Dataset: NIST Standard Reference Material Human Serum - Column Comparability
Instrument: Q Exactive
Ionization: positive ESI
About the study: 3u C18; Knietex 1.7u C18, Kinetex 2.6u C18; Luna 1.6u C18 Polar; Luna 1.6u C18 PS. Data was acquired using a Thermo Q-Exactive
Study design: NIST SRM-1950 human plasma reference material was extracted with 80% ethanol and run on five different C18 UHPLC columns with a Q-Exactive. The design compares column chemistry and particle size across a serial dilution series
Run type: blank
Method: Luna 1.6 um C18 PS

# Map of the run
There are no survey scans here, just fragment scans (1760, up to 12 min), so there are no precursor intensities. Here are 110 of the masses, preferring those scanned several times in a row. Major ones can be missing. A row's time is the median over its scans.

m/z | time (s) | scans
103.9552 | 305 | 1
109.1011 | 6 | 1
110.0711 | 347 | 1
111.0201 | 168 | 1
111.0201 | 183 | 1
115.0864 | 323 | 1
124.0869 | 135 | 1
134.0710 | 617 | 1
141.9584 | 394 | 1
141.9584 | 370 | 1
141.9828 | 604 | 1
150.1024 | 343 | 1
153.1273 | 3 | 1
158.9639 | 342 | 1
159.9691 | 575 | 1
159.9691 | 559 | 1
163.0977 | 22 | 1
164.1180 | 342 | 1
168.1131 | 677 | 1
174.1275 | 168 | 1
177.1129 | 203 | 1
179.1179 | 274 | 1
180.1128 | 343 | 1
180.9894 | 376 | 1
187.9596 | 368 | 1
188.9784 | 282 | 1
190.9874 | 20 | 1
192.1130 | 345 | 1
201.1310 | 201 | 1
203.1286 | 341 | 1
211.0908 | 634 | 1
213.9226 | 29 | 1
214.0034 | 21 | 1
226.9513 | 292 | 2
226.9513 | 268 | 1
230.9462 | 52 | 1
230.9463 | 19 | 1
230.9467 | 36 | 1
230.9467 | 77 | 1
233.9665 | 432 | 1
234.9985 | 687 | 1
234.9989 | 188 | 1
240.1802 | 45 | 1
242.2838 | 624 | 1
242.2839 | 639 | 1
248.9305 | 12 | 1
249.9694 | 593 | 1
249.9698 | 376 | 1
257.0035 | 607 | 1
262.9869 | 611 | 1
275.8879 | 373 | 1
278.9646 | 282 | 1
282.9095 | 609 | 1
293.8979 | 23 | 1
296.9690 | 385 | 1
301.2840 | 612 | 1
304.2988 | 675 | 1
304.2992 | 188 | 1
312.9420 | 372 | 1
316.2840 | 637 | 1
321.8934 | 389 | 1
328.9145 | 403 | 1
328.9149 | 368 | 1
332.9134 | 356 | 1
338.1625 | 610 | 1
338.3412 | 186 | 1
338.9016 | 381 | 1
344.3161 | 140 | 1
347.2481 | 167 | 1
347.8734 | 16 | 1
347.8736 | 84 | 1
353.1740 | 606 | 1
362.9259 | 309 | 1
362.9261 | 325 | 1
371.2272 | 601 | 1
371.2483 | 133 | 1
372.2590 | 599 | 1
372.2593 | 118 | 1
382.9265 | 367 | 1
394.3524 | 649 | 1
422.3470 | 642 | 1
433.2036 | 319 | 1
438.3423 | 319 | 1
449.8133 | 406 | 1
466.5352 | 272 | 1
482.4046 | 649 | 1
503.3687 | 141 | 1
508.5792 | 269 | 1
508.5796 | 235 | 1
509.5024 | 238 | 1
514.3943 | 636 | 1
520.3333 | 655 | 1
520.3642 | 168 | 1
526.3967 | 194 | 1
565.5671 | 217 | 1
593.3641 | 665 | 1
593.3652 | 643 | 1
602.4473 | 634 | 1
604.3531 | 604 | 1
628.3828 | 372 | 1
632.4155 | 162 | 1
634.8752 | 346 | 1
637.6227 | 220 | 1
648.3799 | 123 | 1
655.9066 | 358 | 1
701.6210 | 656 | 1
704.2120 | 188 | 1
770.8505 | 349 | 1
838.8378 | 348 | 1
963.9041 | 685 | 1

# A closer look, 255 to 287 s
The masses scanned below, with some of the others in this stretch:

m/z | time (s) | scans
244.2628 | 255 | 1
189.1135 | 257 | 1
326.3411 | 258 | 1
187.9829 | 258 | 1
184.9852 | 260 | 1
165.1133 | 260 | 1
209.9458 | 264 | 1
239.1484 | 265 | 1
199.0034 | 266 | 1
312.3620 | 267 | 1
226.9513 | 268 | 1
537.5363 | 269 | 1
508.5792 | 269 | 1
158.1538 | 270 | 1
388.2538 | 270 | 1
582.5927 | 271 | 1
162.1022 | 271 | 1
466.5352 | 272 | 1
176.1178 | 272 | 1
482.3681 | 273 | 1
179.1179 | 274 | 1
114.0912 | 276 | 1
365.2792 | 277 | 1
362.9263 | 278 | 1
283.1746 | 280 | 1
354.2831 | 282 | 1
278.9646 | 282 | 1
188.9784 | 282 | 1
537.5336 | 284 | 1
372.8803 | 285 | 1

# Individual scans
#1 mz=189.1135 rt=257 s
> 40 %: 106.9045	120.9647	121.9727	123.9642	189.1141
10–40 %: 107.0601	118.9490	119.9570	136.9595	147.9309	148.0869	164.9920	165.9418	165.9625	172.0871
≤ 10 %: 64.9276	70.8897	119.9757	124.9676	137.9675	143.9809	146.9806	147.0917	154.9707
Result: Tentative composition C10H13N4+. A better scan would help confirm this. Much of the strong signal is not assigned to this ion.

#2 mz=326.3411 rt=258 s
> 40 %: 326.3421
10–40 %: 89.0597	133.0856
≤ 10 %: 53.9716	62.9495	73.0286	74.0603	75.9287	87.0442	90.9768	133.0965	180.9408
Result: Formula: undetermined. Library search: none.

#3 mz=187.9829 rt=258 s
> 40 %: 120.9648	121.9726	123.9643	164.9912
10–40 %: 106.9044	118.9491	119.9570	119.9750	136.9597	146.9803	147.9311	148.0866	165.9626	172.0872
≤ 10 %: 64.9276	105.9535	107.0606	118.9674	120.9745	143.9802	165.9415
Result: Reads as inorganic or metal-containing ion. Estimated probability 0.80.

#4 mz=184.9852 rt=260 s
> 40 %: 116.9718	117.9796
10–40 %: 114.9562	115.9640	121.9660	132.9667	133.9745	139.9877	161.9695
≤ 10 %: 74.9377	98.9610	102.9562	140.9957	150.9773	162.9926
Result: Reads as inorganic or metal-containing ion. Estimated probability 0.80.

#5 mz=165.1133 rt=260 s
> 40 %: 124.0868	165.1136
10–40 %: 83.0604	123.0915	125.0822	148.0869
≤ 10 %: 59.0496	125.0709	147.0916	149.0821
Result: The ion is C8H13N4+. Estimated probability 1.00.
Peaks:
- 83.0604 C4H7N2+ (loss of C4H6N2)
- 123.0915 C7H11N2+ (loss of CH2N2)
- 124.0868 C6H10N3+ (loss of C2H3N)
- 125.0822 C5H9N4+ (loss of C3H4)
- 148.0869 C8H10N3+ (loss of NH3)
- 149.0821 C7H9N4+ (loss of CH4)
- 165.1136 precursor

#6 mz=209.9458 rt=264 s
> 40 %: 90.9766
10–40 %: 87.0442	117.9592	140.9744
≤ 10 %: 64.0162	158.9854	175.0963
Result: Reads as inorganic or metal-containing ion. Estimated probability 0.80.

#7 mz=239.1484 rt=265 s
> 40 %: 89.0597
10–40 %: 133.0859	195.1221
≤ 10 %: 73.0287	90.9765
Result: The ion is C10H23O6+. Estimated probability 1.00. Class: Organooxygen compounds. May be an in-source fragment.
Peaks:
- 73.0287 C3H5O2+
- 89.0597 C4H9O2+
- 133.0859 C6H13O3+
- 195.1221 C8H19O5+ (loss of C2H4O)

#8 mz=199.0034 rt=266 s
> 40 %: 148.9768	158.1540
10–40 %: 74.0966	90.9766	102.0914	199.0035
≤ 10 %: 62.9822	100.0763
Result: Formula: undetermined. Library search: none.

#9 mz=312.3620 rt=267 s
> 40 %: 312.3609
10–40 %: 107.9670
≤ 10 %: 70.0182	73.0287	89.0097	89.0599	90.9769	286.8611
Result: Formula: undetermined. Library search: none.

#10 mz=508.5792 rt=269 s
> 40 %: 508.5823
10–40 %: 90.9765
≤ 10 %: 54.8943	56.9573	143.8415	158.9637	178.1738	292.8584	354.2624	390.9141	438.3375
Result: Reads as inorganic or metal-containing ion. Estimated probability 0.65.

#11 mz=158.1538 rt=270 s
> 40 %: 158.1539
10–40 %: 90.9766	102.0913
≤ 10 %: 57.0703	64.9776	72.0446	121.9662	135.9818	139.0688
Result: Ion C9H20NO+, likely [M+H]+ of C9H19NO; structure open. Estimated probability 0.96.
Peaks:
- 57.0703 C4H9+
- 72.0446 C3H6NO+ (loss of C6H14)
- 102.0913 C5H12NO+ (loss of C4H8)
- 158.1539 precursor

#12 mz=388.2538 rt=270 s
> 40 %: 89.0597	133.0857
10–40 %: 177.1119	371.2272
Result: Tentatively Octaethylene glycol, OCCOCCOCCOCCOCCOCCOCCOCCO (C16H34O9, [M+NH4]+). Estimated probability 0.53. Class: Organooxygen compounds.
Possible structures for C16H34O9 [M+NH4]+ (probability):
- Octaethylene glycol, OCCOCCOCCOCCOCCOCCOCCOCCO (0.53)
- other (0.47)
Peaks:
- 89.0597 C4H9O2+
- 133.0857 C6H13O3+
- 177.1119 C8H17O4+
- 371.2272 C16H35O9+ (loss of NH3)

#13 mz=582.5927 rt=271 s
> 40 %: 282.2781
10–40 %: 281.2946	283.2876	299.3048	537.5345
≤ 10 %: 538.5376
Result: Tentative composition C36H76N3O2+. Estimated probability 0.58.
Possible structures for C36H72N2O2 [M+NH4]+ (probability):
- N-[2-(hexadecanoylamino)ethyl]octadecanamide, CCCCCCCCCCCCCCCCCC(=O)NCCNC(=O)CCCCCCCCCCCCCCC (0.16)
- other (0.84)
Peaks:
- 281.2946 C18H37N2+
- 282.2781 C18H36NO+
- 299.3048 C18H39N2O+
- 537.5345 C34H69N2O2+ (loss of C2H7N)

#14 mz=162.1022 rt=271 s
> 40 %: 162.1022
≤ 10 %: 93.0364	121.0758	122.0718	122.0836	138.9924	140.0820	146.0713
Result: The ion is C9H12N3+. Estimated probability 0.99.
Peaks:
- 121.0758 C7H9N2+ (loss of C2H3N)
- 122.0718 C6H8N3+ (loss of C3H4)
- 122.0836 C7H10N2+•
- 146.0713 C8H8N3+ (loss of CH4)
- 162.1022 precursor

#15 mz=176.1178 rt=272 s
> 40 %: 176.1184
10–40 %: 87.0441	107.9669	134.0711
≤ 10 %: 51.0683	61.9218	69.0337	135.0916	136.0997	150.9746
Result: The ion is C10H14N3+. A better scan would help confirm this.

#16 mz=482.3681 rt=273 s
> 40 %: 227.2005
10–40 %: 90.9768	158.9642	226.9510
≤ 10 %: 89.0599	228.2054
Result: Ion C24H52NO8+, likely [M+NH4]+ of C24H48O8; structure open. Estimated probability 0.99. Class: Fatty Acyls.
Possible structures for C24H48O8 [M+NH4]+ (probability):
- CCCCCCCCCCCC(=O)OCCOCCOCCOCCOCCOCCO (0.48)
- other (0.52)
Peaks:
- 89.0599 C4H9O2+
- 227.2005 C14H27O2+

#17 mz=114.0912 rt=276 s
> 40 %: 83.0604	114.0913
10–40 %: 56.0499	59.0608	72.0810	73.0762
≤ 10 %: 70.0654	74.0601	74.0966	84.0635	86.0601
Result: Ion C6H12NO+, likely [M+H]+ of C6H11NO; structure open.

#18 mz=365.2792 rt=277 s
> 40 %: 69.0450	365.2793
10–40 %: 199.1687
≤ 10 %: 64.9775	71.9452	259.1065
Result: Tentative composition C21H37N2O3+. Estimated probability 0.89.
Peaks:
- 69.0450 C3H5N2+
- 199.1687 C12H23O2+
- 365.2793 precursor

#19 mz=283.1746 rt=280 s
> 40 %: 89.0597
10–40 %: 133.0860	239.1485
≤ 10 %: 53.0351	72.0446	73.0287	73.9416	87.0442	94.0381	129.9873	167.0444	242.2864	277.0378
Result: [M+H]+ of C12H26O7; probably Hexaethylene glycol, OCCOCCOCCOCCOCCOCCO or a near isomer. Estimated probability 0.84. Class: Organooxygen compounds.
Possible structures for C12H26O7 [M+H]+ (probability):
- Hexaethylene glycol, OCCOCCOCCOCCOCCOCCO (0.43)
- other (0.57)
Peaks:
- 73.0287 C3H5O2+
- 87.0442 C4H7O2+
- 89.0597 C4H9O2+
- 133.0860 C6H13O3+
- 239.1485 C10H23O6+ (loss of C2H4O)

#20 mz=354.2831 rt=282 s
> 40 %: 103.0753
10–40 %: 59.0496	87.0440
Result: Ion C17H40NO6+, likely [M+NH4]+ of C17H36O6; structure open. Estimated probability 0.92. Class: Organooxygen compounds.
Possible structures for C17H36O6 [M+NH4]+ (probability):
- CCCCOCCOCCOCOCCOCCOCCCC (0.24)
- other (0.76)
Peaks:
- 59.0496 C3H7O+
- 87.0440 C4H7O2+
- 103.0753 C5H11O2+

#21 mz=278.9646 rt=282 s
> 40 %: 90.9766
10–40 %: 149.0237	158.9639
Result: Reads as inorganic or metal-containing ion. Estimated probability 0.80.

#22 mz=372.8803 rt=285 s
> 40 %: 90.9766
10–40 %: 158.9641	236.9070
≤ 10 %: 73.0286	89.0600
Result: Reads as inorganic or metal-containing ion. Estimated probability 0.80.

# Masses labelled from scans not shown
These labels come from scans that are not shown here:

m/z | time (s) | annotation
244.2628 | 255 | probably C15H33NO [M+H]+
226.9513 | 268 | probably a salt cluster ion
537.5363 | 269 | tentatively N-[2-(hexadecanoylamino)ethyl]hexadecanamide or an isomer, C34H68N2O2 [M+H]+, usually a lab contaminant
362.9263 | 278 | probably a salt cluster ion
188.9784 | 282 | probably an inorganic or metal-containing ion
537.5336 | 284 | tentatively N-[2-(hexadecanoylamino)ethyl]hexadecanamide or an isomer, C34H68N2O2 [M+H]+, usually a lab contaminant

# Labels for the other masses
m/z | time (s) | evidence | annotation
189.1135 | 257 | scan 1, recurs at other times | tentatively C10H13N4+ (the spectrum may be mixed) (perhaps background, or a peak's tail)
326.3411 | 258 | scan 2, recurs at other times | not assigned (perhaps background, or a peak's tail)
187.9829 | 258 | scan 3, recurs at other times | probably an inorganic or metal-containing ion (perhaps background, or a peak's tail)
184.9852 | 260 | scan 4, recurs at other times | probably an inorganic or metal-containing ion (perhaps background, or a peak's tail)
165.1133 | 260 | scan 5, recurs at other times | C8H13N4+ (perhaps background, or a peak's tail)
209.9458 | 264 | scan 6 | probably an inorganic or metal-containing ion
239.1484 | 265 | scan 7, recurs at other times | C10H23O6+ (perhaps background, or a peak's tail)
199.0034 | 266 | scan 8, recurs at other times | not assigned (perhaps background, or a peak's tail)
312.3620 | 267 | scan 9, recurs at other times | not assigned (perhaps background, or a peak's tail)
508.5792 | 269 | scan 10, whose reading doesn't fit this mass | not assigned
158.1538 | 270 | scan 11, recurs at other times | probably C9H19NO [M+H]+ (perhaps background, or a peak's tail)
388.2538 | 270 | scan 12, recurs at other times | tentatively Octaethylene glycol, C16H34O9 [M+NH4]+, usually a lab contaminant (perhaps background, or a peak's tail)
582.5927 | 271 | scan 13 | tentatively C36H76N3O2+
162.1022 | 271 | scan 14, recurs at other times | C9H12N3+ (perhaps background, or a peak's tail)
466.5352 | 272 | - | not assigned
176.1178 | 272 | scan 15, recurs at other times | probably C10H14N3+ (perhaps background, or a peak's tail)
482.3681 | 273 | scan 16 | probably C24H48O8 [M+NH4]+
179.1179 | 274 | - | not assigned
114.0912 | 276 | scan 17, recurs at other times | probably C6H11NO [M+H]+ (perhaps background, or a peak's tail)
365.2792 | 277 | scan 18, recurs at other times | tentatively C21H37N2O3+ (perhaps background, or a peak's tail)
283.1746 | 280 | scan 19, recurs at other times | likely Hexaethylene glycol or an isomer, C12H26O7 [M+H]+, usually a lab contaminant (perhaps background, or a peak's tail)
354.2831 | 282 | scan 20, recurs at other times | probably C17H36O6 [M+NH4]+ (perhaps background, or a peak's tail)
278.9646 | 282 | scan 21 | probably an inorganic or metal-containing ion
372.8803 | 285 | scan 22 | probably an inorganic or metal-containing ion